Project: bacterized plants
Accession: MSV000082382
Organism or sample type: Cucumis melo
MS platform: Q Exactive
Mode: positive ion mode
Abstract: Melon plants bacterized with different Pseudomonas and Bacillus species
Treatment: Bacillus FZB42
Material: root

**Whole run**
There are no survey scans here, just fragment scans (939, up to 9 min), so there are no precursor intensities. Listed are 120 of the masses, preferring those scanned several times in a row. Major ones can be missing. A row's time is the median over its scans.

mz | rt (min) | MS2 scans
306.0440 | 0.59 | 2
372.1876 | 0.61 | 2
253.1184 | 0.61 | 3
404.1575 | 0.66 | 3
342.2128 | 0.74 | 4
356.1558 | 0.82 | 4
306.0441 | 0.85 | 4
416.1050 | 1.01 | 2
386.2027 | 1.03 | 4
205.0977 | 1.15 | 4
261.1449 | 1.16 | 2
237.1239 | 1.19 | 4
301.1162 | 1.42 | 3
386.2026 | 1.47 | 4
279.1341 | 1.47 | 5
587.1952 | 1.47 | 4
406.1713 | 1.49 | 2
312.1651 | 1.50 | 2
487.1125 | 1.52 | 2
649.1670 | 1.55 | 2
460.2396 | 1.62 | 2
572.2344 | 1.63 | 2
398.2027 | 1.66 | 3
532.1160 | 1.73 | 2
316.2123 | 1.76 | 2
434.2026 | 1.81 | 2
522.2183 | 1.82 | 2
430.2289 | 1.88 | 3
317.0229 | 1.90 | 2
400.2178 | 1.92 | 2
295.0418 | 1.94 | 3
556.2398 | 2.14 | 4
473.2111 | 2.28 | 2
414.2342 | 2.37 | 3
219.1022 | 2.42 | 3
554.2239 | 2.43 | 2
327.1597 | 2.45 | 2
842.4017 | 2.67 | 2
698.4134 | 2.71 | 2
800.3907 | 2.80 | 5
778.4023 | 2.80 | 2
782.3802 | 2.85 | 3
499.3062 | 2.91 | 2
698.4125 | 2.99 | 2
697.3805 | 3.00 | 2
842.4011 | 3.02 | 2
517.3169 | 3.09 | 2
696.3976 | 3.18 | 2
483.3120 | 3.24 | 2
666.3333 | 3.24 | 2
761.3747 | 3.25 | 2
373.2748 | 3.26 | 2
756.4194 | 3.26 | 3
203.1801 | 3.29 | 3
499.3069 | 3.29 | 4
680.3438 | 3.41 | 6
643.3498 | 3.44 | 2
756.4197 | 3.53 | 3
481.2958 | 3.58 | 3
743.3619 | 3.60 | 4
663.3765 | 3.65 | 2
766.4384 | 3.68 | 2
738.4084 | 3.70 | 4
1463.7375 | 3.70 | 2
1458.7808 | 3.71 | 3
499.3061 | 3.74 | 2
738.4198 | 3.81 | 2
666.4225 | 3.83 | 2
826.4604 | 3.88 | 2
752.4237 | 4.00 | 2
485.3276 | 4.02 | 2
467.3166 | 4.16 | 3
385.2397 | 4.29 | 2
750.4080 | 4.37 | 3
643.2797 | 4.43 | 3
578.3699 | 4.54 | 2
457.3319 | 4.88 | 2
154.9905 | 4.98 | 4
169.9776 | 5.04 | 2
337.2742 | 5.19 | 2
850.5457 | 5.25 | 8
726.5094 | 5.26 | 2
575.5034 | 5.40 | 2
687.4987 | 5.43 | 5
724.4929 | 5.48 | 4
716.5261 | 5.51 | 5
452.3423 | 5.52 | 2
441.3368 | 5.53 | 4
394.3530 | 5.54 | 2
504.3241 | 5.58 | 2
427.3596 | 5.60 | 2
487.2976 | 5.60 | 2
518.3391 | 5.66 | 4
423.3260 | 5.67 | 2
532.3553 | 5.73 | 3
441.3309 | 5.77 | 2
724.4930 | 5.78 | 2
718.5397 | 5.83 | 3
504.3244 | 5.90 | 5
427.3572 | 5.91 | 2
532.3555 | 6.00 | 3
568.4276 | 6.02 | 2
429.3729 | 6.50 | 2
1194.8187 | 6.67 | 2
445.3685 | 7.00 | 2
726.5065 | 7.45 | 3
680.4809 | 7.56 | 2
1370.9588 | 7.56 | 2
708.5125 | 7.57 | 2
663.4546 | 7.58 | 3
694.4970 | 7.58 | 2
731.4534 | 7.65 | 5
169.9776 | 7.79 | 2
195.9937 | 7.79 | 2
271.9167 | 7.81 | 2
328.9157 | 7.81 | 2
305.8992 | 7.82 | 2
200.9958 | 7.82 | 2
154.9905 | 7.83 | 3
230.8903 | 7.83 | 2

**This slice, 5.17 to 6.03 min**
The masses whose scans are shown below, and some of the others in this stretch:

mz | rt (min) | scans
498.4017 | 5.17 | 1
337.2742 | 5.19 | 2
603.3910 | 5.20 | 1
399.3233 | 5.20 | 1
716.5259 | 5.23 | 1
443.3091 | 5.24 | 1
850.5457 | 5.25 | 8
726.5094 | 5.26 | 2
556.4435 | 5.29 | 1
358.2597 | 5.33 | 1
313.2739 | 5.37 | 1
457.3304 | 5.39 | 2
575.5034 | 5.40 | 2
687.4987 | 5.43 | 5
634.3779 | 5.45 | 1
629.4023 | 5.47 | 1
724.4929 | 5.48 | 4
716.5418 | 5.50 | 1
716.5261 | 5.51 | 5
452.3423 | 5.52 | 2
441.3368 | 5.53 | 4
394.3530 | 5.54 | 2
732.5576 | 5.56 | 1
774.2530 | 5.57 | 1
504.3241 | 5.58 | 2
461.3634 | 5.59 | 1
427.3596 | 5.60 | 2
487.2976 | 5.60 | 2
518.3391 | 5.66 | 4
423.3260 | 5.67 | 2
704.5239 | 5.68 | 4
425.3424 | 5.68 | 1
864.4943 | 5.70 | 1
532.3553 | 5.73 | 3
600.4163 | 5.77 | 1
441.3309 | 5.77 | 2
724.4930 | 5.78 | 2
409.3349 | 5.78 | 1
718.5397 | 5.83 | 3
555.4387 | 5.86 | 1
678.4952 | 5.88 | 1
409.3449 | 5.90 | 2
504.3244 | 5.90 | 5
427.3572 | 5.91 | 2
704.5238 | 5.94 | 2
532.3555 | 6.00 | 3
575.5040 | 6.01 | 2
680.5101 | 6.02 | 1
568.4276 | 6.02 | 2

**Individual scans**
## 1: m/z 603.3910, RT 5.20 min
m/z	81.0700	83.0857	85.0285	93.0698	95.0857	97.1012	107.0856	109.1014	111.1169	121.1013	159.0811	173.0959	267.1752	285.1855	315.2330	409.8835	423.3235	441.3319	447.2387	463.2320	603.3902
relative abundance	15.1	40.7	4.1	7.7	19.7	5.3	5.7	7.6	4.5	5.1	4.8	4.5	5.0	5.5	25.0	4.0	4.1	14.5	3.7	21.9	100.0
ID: Best ion formula, uncertain: C35H55O8+.
Peak formulas, by exact mass: 81.0700: C6H9+; 83.0857: C6H11+; 85.0285: C4H5O2+; 93.0698: C7H9+; 95.0857: C7H11+; 97.1012: C7H13+; 107.0856: C8H11+; 109.1014: C8H13+; 111.1169: C8H15+; 121.1013: C9H13+; 159.0811: C11H11O+; 173.0959: C12H13O+; 267.1752: C19H23O+; 285.1855: C19H25O2+; 315.2330: C21H31O2+; 447.2387: C25H35O7+; 463.2320: C25H35O8+; 603.3902: precursor

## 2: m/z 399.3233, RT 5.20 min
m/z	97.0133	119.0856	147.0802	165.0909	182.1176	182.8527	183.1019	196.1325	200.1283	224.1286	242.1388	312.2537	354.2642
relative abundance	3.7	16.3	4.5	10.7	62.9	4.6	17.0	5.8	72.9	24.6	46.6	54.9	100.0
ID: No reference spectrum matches. Tentative formulas, best first: C22H43N2O4+, score 0.70. Top candidate: [M+H]+ of C22H42N2O4. Under C22H43N2O4+: peaks explained: 354.2642 C20H36NO4+, 312.2537 C18H34NO3+, 242.1388 C12H20NO4+, 200.1283 C10H18NO3+, 196.1325 C11H18NO2+, 183.1019 C10H15O3+, 182.1176 C10H16NO2+, 165.0909 C10H13O2+, 147.0802 C10H11O+, 119.0856 C9H11+. Mass differences fit C2H7N to 354.2642.

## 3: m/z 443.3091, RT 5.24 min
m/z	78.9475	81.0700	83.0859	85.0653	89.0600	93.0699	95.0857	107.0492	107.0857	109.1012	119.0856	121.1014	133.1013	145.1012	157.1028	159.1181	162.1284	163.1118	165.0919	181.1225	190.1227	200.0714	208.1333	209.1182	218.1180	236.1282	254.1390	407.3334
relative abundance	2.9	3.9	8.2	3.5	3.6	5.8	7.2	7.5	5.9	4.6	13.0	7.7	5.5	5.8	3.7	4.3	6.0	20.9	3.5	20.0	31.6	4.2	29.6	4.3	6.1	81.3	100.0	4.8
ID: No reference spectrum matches. No formula scored well. Fragments with one fitting formula: 163.1118 C11H15O+, 162.1284 C11H16N+, 145.1012 C11H13+, 133.1013 C10H13+, 121.1014 C9H13+, 119.0856 C9H11+, 107.0857 C8H11+, 107.0492 C7H7O+, 95.0857 C7H11+, 93.0699 C7H9+, 83.0859 C6H11+.

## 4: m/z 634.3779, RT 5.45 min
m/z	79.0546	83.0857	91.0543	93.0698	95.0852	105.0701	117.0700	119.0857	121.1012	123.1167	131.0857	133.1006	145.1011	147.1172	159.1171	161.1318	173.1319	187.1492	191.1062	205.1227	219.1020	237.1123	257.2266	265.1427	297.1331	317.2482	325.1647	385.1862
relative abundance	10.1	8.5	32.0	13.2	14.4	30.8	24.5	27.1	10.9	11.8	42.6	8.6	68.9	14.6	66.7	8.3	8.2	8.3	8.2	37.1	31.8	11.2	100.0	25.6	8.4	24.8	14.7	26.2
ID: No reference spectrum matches. Tentative formulas, best first: C31H56NO12+, score 0.13. Fragments with one fitting formula: 173.1319 C13H17+, 159.1171 C12H15+, 147.1172 C11H15+, 145.1011 C11H13+, 133.1006 C10H13+, 131.0857 C10H11+, 123.1167 C9H15+, 121.1012 C9H13+, 119.0857 C9H11+, 117.0700 C9H9+, 105.0701 C8H9+, 95.0852 C7H11+, 93.0698 C7H9+, 91.0543 C7H7+, 83.0857 C6H11+, 79.0546 C6H7+. Often a marker: 91.0543 (benzyl or tropylium); isomers are possible.

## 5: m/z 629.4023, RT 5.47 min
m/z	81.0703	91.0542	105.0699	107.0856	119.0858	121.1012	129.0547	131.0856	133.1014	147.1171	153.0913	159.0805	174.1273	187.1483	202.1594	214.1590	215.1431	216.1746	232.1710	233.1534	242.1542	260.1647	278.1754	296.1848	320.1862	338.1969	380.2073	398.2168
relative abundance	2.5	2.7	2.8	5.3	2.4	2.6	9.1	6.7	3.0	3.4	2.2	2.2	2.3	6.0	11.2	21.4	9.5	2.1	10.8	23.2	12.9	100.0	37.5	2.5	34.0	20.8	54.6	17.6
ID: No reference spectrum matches. Tentative formulas, best first: C32H57N2O10+, score 0.52. Under C32H57N2O10+: peaks explained: 398.2168 C20H32NO7+, 380.2073 C20H30NO6+, 338.1969 C18H28NO5+, 320.1862 C18H26NO4+, 278.1754 C16H24NO3+, 260.1647 C16H22NO2+, 242.1542 C16H20NO+, 233.1534 C15H21O2+, 215.1431 C15H19O+, 214.1590 C15H20N+, 202.1594 C14H20N+, 187.1483 C14H19+, 131.0856 C10H11+, 129.0547 C6H9O3+, 107.0856 C8H11+.

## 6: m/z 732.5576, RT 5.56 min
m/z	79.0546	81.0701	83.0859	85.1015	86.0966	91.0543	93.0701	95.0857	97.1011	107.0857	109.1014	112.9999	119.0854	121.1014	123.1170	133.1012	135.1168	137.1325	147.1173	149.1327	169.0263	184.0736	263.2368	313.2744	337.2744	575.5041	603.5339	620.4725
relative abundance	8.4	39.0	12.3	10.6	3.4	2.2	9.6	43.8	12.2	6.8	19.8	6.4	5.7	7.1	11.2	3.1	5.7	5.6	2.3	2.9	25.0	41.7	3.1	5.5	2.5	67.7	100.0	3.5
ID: Ion formula C40H79NO8P+; adduct and structure open. Likely class: Glycerophospholipids.
Peak formulas, by exact mass: 79.0546: C6H7+; 81.0701: C6H9+; 83.0859: C6H11+; 85.1015: C6H13+; 93.0701: C7H9+; 95.0857: C7H11+; 97.1011: C7H13+; 107.0857: C8H11+; 109.1014: C8H13+; 112.9999: CH6O4P+; 119.0854: C9H11+; 121.1014: C9H13+; 123.1170: C9H15+; 135.1168: C10H15+; 137.1325: C10H17+; 169.0263: C4H10O5P+; 184.0736: C5H15NO4P+; 313.2744: C19H37O3+; 575.5041: C37H67O4+; 603.5339: C39H71O4+

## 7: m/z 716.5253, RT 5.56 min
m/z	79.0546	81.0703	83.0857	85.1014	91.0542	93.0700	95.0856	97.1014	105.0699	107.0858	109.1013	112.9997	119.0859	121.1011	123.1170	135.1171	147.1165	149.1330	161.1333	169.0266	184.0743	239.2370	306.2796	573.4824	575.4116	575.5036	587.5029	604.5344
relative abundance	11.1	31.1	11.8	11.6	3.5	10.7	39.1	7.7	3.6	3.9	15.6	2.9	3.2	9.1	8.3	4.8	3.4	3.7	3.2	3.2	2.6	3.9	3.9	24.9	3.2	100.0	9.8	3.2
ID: [M+H]+ of PE 34:2, C39H74NO8P (rule-based lipid annotation).
Peak formulas, by exact mass: 79.0546: C6H7+; 81.0703: C6H9+; 83.0857: C6H11+; 85.1014: C6H13+; 93.0700: C7H9+; 95.0856: C7H11+; 97.1014: C7H13+; 109.1013: C8H13+; 121.1011: C9H13+; 123.1170: C9H15+; 135.1171: C10H15+; 575.5036: C37H67O4+; 587.5029: C38H67O4+

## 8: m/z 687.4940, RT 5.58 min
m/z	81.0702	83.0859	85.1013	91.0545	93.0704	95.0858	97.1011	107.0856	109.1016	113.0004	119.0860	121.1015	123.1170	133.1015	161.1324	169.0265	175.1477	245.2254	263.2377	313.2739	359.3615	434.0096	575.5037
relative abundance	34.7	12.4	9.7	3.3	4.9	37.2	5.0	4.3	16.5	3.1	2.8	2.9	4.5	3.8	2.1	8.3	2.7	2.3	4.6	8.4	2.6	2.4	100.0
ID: Ion C38H72O8P+, likely [M+H]+ of C38H71O8P; structure open. Likely class: Glycerophospholipids.
Peak formulas, by exact mass: 81.0702: C6H9+; 83.0859: C6H11+; 85.1013: C6H13+; 93.0704: C7H9+; 95.0858: C7H11+; 97.1011: C7H13+; 107.0856: C8H11+; 109.1016: C8H13+; 123.1170: C9H15+; 169.0265: C4H10O5P+; 263.2377: C18H31O+; 313.2739: C19H37O3+; 575.5037: C37H67O4+

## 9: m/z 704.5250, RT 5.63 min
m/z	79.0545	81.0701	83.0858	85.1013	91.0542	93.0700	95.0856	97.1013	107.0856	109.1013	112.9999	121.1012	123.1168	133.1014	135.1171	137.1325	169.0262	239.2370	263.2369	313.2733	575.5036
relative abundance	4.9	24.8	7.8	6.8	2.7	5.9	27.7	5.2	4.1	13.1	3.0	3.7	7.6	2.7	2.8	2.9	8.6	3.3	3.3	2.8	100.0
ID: Ion formula C38H75NO8P+; adduct and structure open. Likely class: Glycerophospholipids.
Peak formulas, by exact mass: 79.0545: C6H7+; 81.0701: C6H9+; 83.0858: C6H11+; 85.1013: C6H13+; 93.0700: C7H9+; 95.0856: C7H11+; 97.1013: C7H13+; 107.0856: C8H11+; 109.1013: C8H13+; 123.1168: C9H15+; 169.0262: C4H10O5P+; 575.5036: C37H67O4+

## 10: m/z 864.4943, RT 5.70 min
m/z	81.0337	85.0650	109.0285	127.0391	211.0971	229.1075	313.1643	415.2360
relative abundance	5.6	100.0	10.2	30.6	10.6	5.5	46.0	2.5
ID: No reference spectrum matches. No formula scored well. Fragments with one fitting formula: 127.0391 C6H7O3+, 109.0285 C6H5O2+, 85.0650 C5H9O+, 81.0337 C5H5O+.

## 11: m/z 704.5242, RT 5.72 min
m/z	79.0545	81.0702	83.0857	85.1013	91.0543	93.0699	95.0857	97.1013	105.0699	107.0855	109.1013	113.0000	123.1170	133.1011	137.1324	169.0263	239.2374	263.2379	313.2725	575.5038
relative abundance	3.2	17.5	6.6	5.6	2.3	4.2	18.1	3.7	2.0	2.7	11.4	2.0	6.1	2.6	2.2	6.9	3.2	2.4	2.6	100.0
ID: Ion formula C38H75NO8P+; adduct and structure open. Likely class: Glycerophospholipids.
Peak formulas, by exact mass: 81.0702: C6H9+; 83.0857: C6H11+; 85.1013: C6H13+; 93.0699: C7H9+; 95.0857: C7H11+; 109.1013: C8H13+; 123.1170: C9H15+; 169.0263: C4H10O5P+; 575.5038: C37H67O4+

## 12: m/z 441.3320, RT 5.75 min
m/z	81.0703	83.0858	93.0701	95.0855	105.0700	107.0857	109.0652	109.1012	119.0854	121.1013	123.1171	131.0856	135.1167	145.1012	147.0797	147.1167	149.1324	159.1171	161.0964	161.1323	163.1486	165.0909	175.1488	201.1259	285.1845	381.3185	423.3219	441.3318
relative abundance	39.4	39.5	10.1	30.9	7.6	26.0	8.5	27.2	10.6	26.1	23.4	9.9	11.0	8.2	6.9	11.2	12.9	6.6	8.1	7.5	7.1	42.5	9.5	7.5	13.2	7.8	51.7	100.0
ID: C24H45N2O5+ fits the precursor's mass; [M+H]+ of C24H44N2O5. Structure not assigned.
Peak formulas, by exact mass: 81.0703: C6H9+; 83.0858: C6H11+; 93.0701: C7H9+; 95.0855: C7H11+; 105.0700: C8H9+; 107.0857: C8H11+; 109.0652: C7H9O+; 109.1012: C8H13+; 119.0854: C9H11+; 121.1013: C9H13+; 123.1171: C9H15+; 131.0856: C10H11+; 135.1167: C10H15+; 145.1012: C11H13+; 147.0797: C10H11O+; 147.1167: C11H15+; 149.1324: C11H17+; 159.1171: C12H15+; 161.0964: C11H13O+; 161.1323: C12H17+; 163.1486: C12H19+; 165.0909: C10H13O2+; 175.1488: C13H19+; 423.3219: C24H43N2O4+ (H2O lost); 441.3318: precursor

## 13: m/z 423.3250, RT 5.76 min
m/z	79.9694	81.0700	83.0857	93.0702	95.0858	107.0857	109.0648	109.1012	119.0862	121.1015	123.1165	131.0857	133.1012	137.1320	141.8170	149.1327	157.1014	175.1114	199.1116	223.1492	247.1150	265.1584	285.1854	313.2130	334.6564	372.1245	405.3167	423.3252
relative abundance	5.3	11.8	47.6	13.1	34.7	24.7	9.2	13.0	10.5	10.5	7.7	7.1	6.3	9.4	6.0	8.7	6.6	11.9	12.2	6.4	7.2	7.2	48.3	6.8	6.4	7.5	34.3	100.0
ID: Ion formula C29H43O2+; adduct and structure open. Likely class: Steroids and steroid derivatives.
Peak formulas, by exact mass: 81.0700: C6H9+; 83.0857: C6H11+; 93.0702: C7H9+; 95.0858: C7H11+; 107.0857: C8H11+; 109.0648: C7H9O+; 109.1012: C8H13+; 119.0862: C9H11+; 121.1015: C9H13+; 123.1165: C9H15+; 131.0857: C10H11+; 133.1012: C10H13+; 137.1320: C10H17+; 149.1327: C11H17+; 157.1014: C12H13+; 175.1114: C12H15O+; 199.1116: C14H15O+; 223.1492: C17H19+; 265.1584: C19H21O+; 285.1854: C19H25O2+; 405.3167: C29H41O+ (H2O lost); 423.3252: precursor

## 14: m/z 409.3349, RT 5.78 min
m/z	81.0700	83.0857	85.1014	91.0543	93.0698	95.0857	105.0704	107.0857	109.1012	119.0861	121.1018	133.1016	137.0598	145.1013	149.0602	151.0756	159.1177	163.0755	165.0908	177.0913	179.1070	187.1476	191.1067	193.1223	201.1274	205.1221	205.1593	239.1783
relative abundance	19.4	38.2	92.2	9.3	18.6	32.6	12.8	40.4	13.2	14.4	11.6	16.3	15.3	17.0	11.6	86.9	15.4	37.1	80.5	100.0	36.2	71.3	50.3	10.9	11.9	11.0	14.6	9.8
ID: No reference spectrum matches. No formula scored well. Fragments with one fitting formula: 159.1177 C12H15+, 145.1013 C11H13+, 133.1016 C10H13+, 121.1018 C9H13+, 119.0861 C9H11+, 109.1012 C8H13+, 107.0857 C8H11+, 105.0704 C8H9+, 95.0857 C7H11+, 93.0698 C7H9+, 91.0543 C7H7+, 85.1014 C6H13+, 83.0857 C6H11+, 81.0700 C6H9+.

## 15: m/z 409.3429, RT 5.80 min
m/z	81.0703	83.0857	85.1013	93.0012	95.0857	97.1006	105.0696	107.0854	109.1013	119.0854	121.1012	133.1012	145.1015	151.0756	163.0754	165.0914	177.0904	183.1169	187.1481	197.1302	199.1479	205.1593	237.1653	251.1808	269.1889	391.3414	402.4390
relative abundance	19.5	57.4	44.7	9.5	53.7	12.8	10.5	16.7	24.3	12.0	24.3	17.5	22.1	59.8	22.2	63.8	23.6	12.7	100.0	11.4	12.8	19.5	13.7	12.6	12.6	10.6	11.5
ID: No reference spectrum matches. No formula scored well. Fragments with one fitting formula: 145.1015 C11H13+, 133.1012 C10H13+, 121.1012 C9H13+, 119.0854 C9H11+, 109.1013 C8H13+, 107.0854 C8H11+, 105.0696 C8H9+, 97.1006 C7H13+, 95.0857 C7H11+, 85.1013 C6H13+, 83.0857 C6H11+, 81.0703 C6H9+.

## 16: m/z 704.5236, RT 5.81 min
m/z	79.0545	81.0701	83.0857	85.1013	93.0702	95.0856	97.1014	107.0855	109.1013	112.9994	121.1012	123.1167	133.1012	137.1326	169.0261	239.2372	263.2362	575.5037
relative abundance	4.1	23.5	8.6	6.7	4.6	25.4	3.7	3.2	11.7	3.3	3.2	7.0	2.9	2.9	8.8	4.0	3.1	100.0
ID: Ion formula C38H75NO8P+; adduct and structure open. Likely class: Glycerophospholipids.
Peak formulas, by exact mass: 79.0545: C6H7+; 81.0701: C6H9+; 83.0857: C6H11+; 85.1013: C6H13+; 93.0702: C7H9+; 95.0856: C7H11+; 109.1013: C8H13+; 123.1167: C9H15+; 169.0261: C4H10O5P+; 575.5037: C37H67O4+

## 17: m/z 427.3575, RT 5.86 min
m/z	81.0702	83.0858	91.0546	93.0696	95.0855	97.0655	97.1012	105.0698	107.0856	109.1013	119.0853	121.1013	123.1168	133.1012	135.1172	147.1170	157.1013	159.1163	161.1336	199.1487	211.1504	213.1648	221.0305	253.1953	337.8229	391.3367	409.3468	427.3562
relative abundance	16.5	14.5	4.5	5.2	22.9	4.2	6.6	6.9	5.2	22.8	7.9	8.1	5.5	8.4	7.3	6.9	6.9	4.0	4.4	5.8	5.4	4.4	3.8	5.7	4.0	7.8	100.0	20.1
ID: Ion formula C29H47O2+; adduct and structure open. Likely class: Steroids and steroid derivatives.
Peak formulas, by exact mass: 81.0702: C6H9+; 83.0858: C6H11+; 91.0546: C7H7+; 93.0696: C7H9+; 95.0855: C7H11+; 97.0655: C6H9O+; 97.1012: C7H13+; 105.0698: C8H9+; 107.0856: C8H11+; 109.1013: C8H13+; 119.0853: C9H11+; 121.1013: C9H13+; 123.1168: C9H15+; 133.1012: C10H13+; 135.1172: C10H15+; 147.1170: C11H15+; 157.1013: C12H13+; 159.1163: C12H15+; 161.1336: C12H17+; 199.1487: C15H19+; 213.1648: C16H21+; 253.1953: C19H25+; 391.3367: C29H43+ (2 H2O lost); 409.3468: C29H45O+ (H2O lost); 427.3562: precursor

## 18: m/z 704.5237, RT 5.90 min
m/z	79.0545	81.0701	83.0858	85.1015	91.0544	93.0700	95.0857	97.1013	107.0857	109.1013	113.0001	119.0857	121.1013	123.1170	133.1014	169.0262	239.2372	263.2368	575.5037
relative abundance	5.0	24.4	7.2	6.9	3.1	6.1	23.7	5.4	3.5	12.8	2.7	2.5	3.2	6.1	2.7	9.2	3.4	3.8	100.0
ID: Ion formula C38H75NO8P+; adduct and structure open. Likely class: Glycerophospholipids.
Peak formulas, by exact mass: 79.0545: C6H7+; 81.0701: C6H9+; 83.0858: C6H11+; 85.1015: C6H13+; 93.0700: C7H9+; 95.0857: C7H11+; 97.1013: C7H13+; 109.1013: C8H13+; 123.1170: C9H15+; 169.0262: C4H10O5P+; 575.5037: C37H67O4+

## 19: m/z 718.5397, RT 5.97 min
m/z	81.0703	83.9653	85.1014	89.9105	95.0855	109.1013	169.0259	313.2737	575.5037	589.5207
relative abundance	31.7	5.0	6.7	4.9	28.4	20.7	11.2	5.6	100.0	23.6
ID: Ion formula C39H77NO8P+; adduct and structure open. Likely class: Glycerophospholipids.
Peak formulas, by exact mass: 81.0703: C6H9+; 85.1014: C6H13+; 95.0855: C7H11+; 109.1013: C8H13+; 169.0259: C4H10O5P+; 313.2737: C19H37O3+; 575.5037: C37H67O4+; 589.5207: C38H69O4+

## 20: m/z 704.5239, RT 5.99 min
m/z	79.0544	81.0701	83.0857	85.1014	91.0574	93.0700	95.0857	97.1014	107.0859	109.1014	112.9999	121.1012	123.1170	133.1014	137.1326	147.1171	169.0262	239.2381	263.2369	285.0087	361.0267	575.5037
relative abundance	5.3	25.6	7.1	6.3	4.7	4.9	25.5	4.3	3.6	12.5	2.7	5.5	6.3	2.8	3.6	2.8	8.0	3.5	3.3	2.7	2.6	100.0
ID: Ion formula C38H75NO8P+; adduct and structure open. Likely class: Glycerophospholipids.
Peak formulas, by exact mass: 79.0544: C6H7+; 81.0701: C6H9+; 83.0857: C6H11+; 85.1014: C6H13+; 93.0700: C7H9+; 95.0857: C7H11+; 97.1014: C7H13+; 109.1014: C8H13+; 121.1012: C9H13+; 123.1170: C9H15+; 169.0262: C4H10O5P+; 575.5037: C37H67O4+

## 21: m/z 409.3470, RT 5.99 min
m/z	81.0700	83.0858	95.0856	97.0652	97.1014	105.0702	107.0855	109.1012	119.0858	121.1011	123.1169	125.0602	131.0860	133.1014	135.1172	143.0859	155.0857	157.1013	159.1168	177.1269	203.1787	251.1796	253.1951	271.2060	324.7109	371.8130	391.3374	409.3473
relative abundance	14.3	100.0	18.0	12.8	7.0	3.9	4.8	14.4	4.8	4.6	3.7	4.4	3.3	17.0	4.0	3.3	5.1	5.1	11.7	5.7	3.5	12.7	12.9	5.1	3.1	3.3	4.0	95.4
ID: Ion formula C29H45O+; adduct and structure open. Likely class: Steroids and steroid derivatives.
Peak formulas, by exact mass: 81.0700: C6H9+; 83.0858: C6H11+; 95.0856: C7H11+; 97.0652: C6H9O+; 97.1014: C7H13+; 107.0855: C8H11+; 109.1012: C8H13+; 119.0858: C9H11+; 121.1011: C9H13+; 133.1014: C10H13+; 155.0857: C12H11+; 157.1013: C12H13+; 159.1168: C12H15+; 177.1269: C12H17O+; 251.1796: C19H23+; 253.1951: C19H25+; 271.2060: C19H27O+; 409.3473: precursor

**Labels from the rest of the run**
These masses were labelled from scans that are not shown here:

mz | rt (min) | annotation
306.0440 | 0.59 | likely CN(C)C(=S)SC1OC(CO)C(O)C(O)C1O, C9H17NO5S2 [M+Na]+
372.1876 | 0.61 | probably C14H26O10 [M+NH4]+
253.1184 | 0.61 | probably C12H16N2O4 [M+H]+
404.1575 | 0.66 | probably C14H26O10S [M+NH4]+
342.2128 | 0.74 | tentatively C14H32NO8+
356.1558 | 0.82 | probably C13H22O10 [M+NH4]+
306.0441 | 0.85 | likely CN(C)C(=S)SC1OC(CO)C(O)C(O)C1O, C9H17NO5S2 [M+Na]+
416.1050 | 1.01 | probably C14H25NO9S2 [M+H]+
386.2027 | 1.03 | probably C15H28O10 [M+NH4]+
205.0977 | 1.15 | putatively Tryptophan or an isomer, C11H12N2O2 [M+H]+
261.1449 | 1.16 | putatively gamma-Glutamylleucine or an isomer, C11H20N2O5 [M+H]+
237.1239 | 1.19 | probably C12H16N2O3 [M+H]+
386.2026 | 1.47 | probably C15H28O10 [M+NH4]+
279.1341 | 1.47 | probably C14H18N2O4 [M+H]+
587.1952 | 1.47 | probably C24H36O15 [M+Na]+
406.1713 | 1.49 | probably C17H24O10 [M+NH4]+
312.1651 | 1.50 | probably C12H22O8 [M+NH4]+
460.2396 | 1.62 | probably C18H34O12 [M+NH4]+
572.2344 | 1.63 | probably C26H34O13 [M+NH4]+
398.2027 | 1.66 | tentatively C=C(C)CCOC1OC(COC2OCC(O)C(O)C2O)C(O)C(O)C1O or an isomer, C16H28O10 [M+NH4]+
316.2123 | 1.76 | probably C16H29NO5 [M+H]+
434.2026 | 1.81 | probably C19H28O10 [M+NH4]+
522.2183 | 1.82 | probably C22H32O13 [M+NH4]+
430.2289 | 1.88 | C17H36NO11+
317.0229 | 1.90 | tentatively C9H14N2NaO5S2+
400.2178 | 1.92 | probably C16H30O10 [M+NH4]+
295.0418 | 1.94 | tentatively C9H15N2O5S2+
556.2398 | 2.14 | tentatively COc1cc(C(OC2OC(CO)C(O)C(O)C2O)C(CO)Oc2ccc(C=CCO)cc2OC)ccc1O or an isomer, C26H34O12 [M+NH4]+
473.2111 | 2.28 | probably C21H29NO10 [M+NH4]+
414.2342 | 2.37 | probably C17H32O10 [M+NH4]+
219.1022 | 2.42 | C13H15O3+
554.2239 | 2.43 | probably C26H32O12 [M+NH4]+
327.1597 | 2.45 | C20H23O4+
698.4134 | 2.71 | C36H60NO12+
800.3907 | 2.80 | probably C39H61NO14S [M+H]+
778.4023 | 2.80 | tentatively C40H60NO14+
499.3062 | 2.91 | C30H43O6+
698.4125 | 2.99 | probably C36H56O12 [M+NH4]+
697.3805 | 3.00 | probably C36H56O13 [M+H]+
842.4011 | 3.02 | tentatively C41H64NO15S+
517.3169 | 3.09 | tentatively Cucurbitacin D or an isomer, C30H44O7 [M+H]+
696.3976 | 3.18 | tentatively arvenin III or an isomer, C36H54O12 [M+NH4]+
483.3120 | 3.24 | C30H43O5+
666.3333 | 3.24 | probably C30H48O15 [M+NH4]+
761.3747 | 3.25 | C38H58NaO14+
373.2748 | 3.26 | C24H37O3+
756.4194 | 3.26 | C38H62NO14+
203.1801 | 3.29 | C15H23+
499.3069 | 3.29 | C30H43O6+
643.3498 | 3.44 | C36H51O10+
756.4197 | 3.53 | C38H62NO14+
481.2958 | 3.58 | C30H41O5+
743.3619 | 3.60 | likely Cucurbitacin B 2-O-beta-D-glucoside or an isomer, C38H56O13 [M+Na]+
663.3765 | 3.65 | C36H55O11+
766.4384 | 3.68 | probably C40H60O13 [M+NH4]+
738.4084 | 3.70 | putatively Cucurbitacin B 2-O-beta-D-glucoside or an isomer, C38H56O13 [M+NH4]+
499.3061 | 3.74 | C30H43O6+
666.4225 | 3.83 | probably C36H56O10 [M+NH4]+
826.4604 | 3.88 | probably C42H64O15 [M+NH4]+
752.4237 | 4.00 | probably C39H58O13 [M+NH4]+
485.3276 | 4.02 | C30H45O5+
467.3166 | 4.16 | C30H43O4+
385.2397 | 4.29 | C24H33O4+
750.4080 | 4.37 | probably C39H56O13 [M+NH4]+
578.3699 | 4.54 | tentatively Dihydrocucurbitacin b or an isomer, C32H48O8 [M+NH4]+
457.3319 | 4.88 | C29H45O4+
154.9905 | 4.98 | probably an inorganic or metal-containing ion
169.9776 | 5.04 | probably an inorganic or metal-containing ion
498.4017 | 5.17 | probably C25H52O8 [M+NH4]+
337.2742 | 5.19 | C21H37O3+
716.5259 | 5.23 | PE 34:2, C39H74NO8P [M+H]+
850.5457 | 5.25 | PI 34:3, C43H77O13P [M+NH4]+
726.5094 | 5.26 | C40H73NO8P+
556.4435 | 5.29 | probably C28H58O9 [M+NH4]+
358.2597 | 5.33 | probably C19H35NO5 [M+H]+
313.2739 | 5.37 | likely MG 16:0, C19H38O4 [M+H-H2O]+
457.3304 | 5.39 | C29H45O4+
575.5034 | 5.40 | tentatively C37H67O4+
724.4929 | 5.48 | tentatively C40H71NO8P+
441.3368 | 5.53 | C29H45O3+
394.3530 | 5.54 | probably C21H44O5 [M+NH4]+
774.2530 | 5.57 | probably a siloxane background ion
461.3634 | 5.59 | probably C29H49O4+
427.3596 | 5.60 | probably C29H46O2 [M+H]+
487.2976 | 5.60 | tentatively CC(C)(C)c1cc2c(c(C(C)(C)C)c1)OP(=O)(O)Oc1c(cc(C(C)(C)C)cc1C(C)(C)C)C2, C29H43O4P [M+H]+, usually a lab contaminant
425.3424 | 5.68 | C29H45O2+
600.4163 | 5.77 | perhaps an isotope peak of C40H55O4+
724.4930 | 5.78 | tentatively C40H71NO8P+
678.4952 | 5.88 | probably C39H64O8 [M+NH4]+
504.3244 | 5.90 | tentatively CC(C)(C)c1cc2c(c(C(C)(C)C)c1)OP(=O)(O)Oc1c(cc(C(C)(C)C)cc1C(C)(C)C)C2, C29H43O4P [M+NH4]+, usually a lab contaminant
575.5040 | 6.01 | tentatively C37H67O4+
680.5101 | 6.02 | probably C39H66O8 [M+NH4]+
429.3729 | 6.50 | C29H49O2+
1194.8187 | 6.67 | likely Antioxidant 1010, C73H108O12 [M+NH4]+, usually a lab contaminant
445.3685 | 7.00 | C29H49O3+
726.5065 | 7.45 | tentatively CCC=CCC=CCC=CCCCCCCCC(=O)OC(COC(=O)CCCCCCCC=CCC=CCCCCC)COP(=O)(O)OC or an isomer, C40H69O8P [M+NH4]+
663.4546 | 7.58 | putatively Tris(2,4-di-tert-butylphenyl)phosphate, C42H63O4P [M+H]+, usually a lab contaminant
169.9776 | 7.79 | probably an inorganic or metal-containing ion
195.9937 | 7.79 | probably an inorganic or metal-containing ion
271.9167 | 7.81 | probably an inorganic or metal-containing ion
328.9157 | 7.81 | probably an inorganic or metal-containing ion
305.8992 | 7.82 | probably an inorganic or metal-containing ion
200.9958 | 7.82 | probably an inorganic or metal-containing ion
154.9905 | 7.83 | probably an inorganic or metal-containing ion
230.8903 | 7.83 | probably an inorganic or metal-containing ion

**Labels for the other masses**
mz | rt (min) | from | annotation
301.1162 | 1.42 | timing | probably [M+Na]+ of the molecule that gives 279.1341 (C14H18N2O4)
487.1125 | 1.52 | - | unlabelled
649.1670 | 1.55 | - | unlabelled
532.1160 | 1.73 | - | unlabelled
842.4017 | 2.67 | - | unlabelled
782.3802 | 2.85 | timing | probably [M+H-H2O]+ of the molecule that gives 800.3907 (C39H61NO14S)
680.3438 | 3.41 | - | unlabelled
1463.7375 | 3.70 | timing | probably [2M+Na]+ of the molecule that gives 738.4084 (putatively Cucurbitacin B 2-O-beta-D-glucoside or an isomer)
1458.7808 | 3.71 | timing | probably [2M+NH4]+ of the molecule that gives 738.4084 (putatively Cucurbitacin B 2-O-beta-D-glucoside or an isomer)
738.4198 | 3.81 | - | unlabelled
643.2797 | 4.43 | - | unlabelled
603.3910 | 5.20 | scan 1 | tentatively C35H55O8+
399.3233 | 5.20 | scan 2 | unlabelled
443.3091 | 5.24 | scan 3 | unlabelled
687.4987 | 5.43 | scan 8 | probably C38H71O8P [M+H]+
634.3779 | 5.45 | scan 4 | unlabelled
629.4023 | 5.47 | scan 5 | unlabelled
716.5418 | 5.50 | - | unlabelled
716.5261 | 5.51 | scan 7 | PE 34:2, C39H74NO8P [M+H]+
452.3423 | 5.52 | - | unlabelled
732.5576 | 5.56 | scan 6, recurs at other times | C40H79NO8P+ (perhaps background, or a peak's tail)
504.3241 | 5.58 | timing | probably [M+NH4]+ of the molecule that gives 487.2976 (C29H43O4P), usually a lab contaminant
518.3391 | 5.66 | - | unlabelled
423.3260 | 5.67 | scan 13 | C29H43O2+
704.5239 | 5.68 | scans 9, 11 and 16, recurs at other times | C38H75NO8P+ (perhaps background, or a peak's tail)
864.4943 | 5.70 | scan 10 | unlabelled
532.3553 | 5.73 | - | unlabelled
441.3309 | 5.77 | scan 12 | probably C24H44N2O5 [M+H]+
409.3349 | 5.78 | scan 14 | unlabelled
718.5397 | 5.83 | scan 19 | C39H77NO8P+
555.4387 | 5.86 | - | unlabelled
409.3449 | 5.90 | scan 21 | C29H45O+
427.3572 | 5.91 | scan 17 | C29H47O2+
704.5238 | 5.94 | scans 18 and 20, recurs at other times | C38H75NO8P+ (perhaps background, or a peak's tail)
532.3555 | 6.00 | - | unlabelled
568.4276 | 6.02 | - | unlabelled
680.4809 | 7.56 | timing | probably [M+NH4]+ of the molecule that gives 663.4546 (putatively Tris(2,4-di-tert-butylphenyl)phosphate), usually a lab contaminant
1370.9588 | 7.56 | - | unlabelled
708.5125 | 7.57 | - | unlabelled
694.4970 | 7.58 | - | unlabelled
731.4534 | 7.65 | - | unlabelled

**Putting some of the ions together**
- At 1.47 min, 2 masses probably come from one molecule, C14H18N2O4: 279.1341 [M+H]+ and 301.1162 [M+Na]+.
- At 2.80 min, 2 masses probably come from one molecule, C39H61NO14S: 800.3907 [M+H]+ and 782.3802 [M+H-H2O]+.
- At 3.70 min, 3 masses probably come from one molecule, putatively Cucurbitacin B 2-O-beta-D-glucoside or an isomer (C38H56O13): 738.4084 [M+NH4]+, 1463.7375 [2M+Na]+ and 1458.7808 [2M+NH4]+.
- At 5.60 min, 2 masses probably come from one molecule, tentatively CC(C)(C)c1cc2c(c(C(C)(C)C)c1)OP(=O)(O)Oc1c(cc(C(C)(C)C)cc1C(C)(C)C)C2 (C29H43O4P), usually a lab contaminant: 487.2976 [M+H]+ and 504.3241 [M+NH4]+.
- At 7.58 min, 2 masses probably come from one molecule, putatively Tris(2,4-di-tert-butylphenyl)phosphate (C42H63O4P), usually a lab contaminant: 663.4546 [M+H]+ and 680.4809 [M+NH4]+.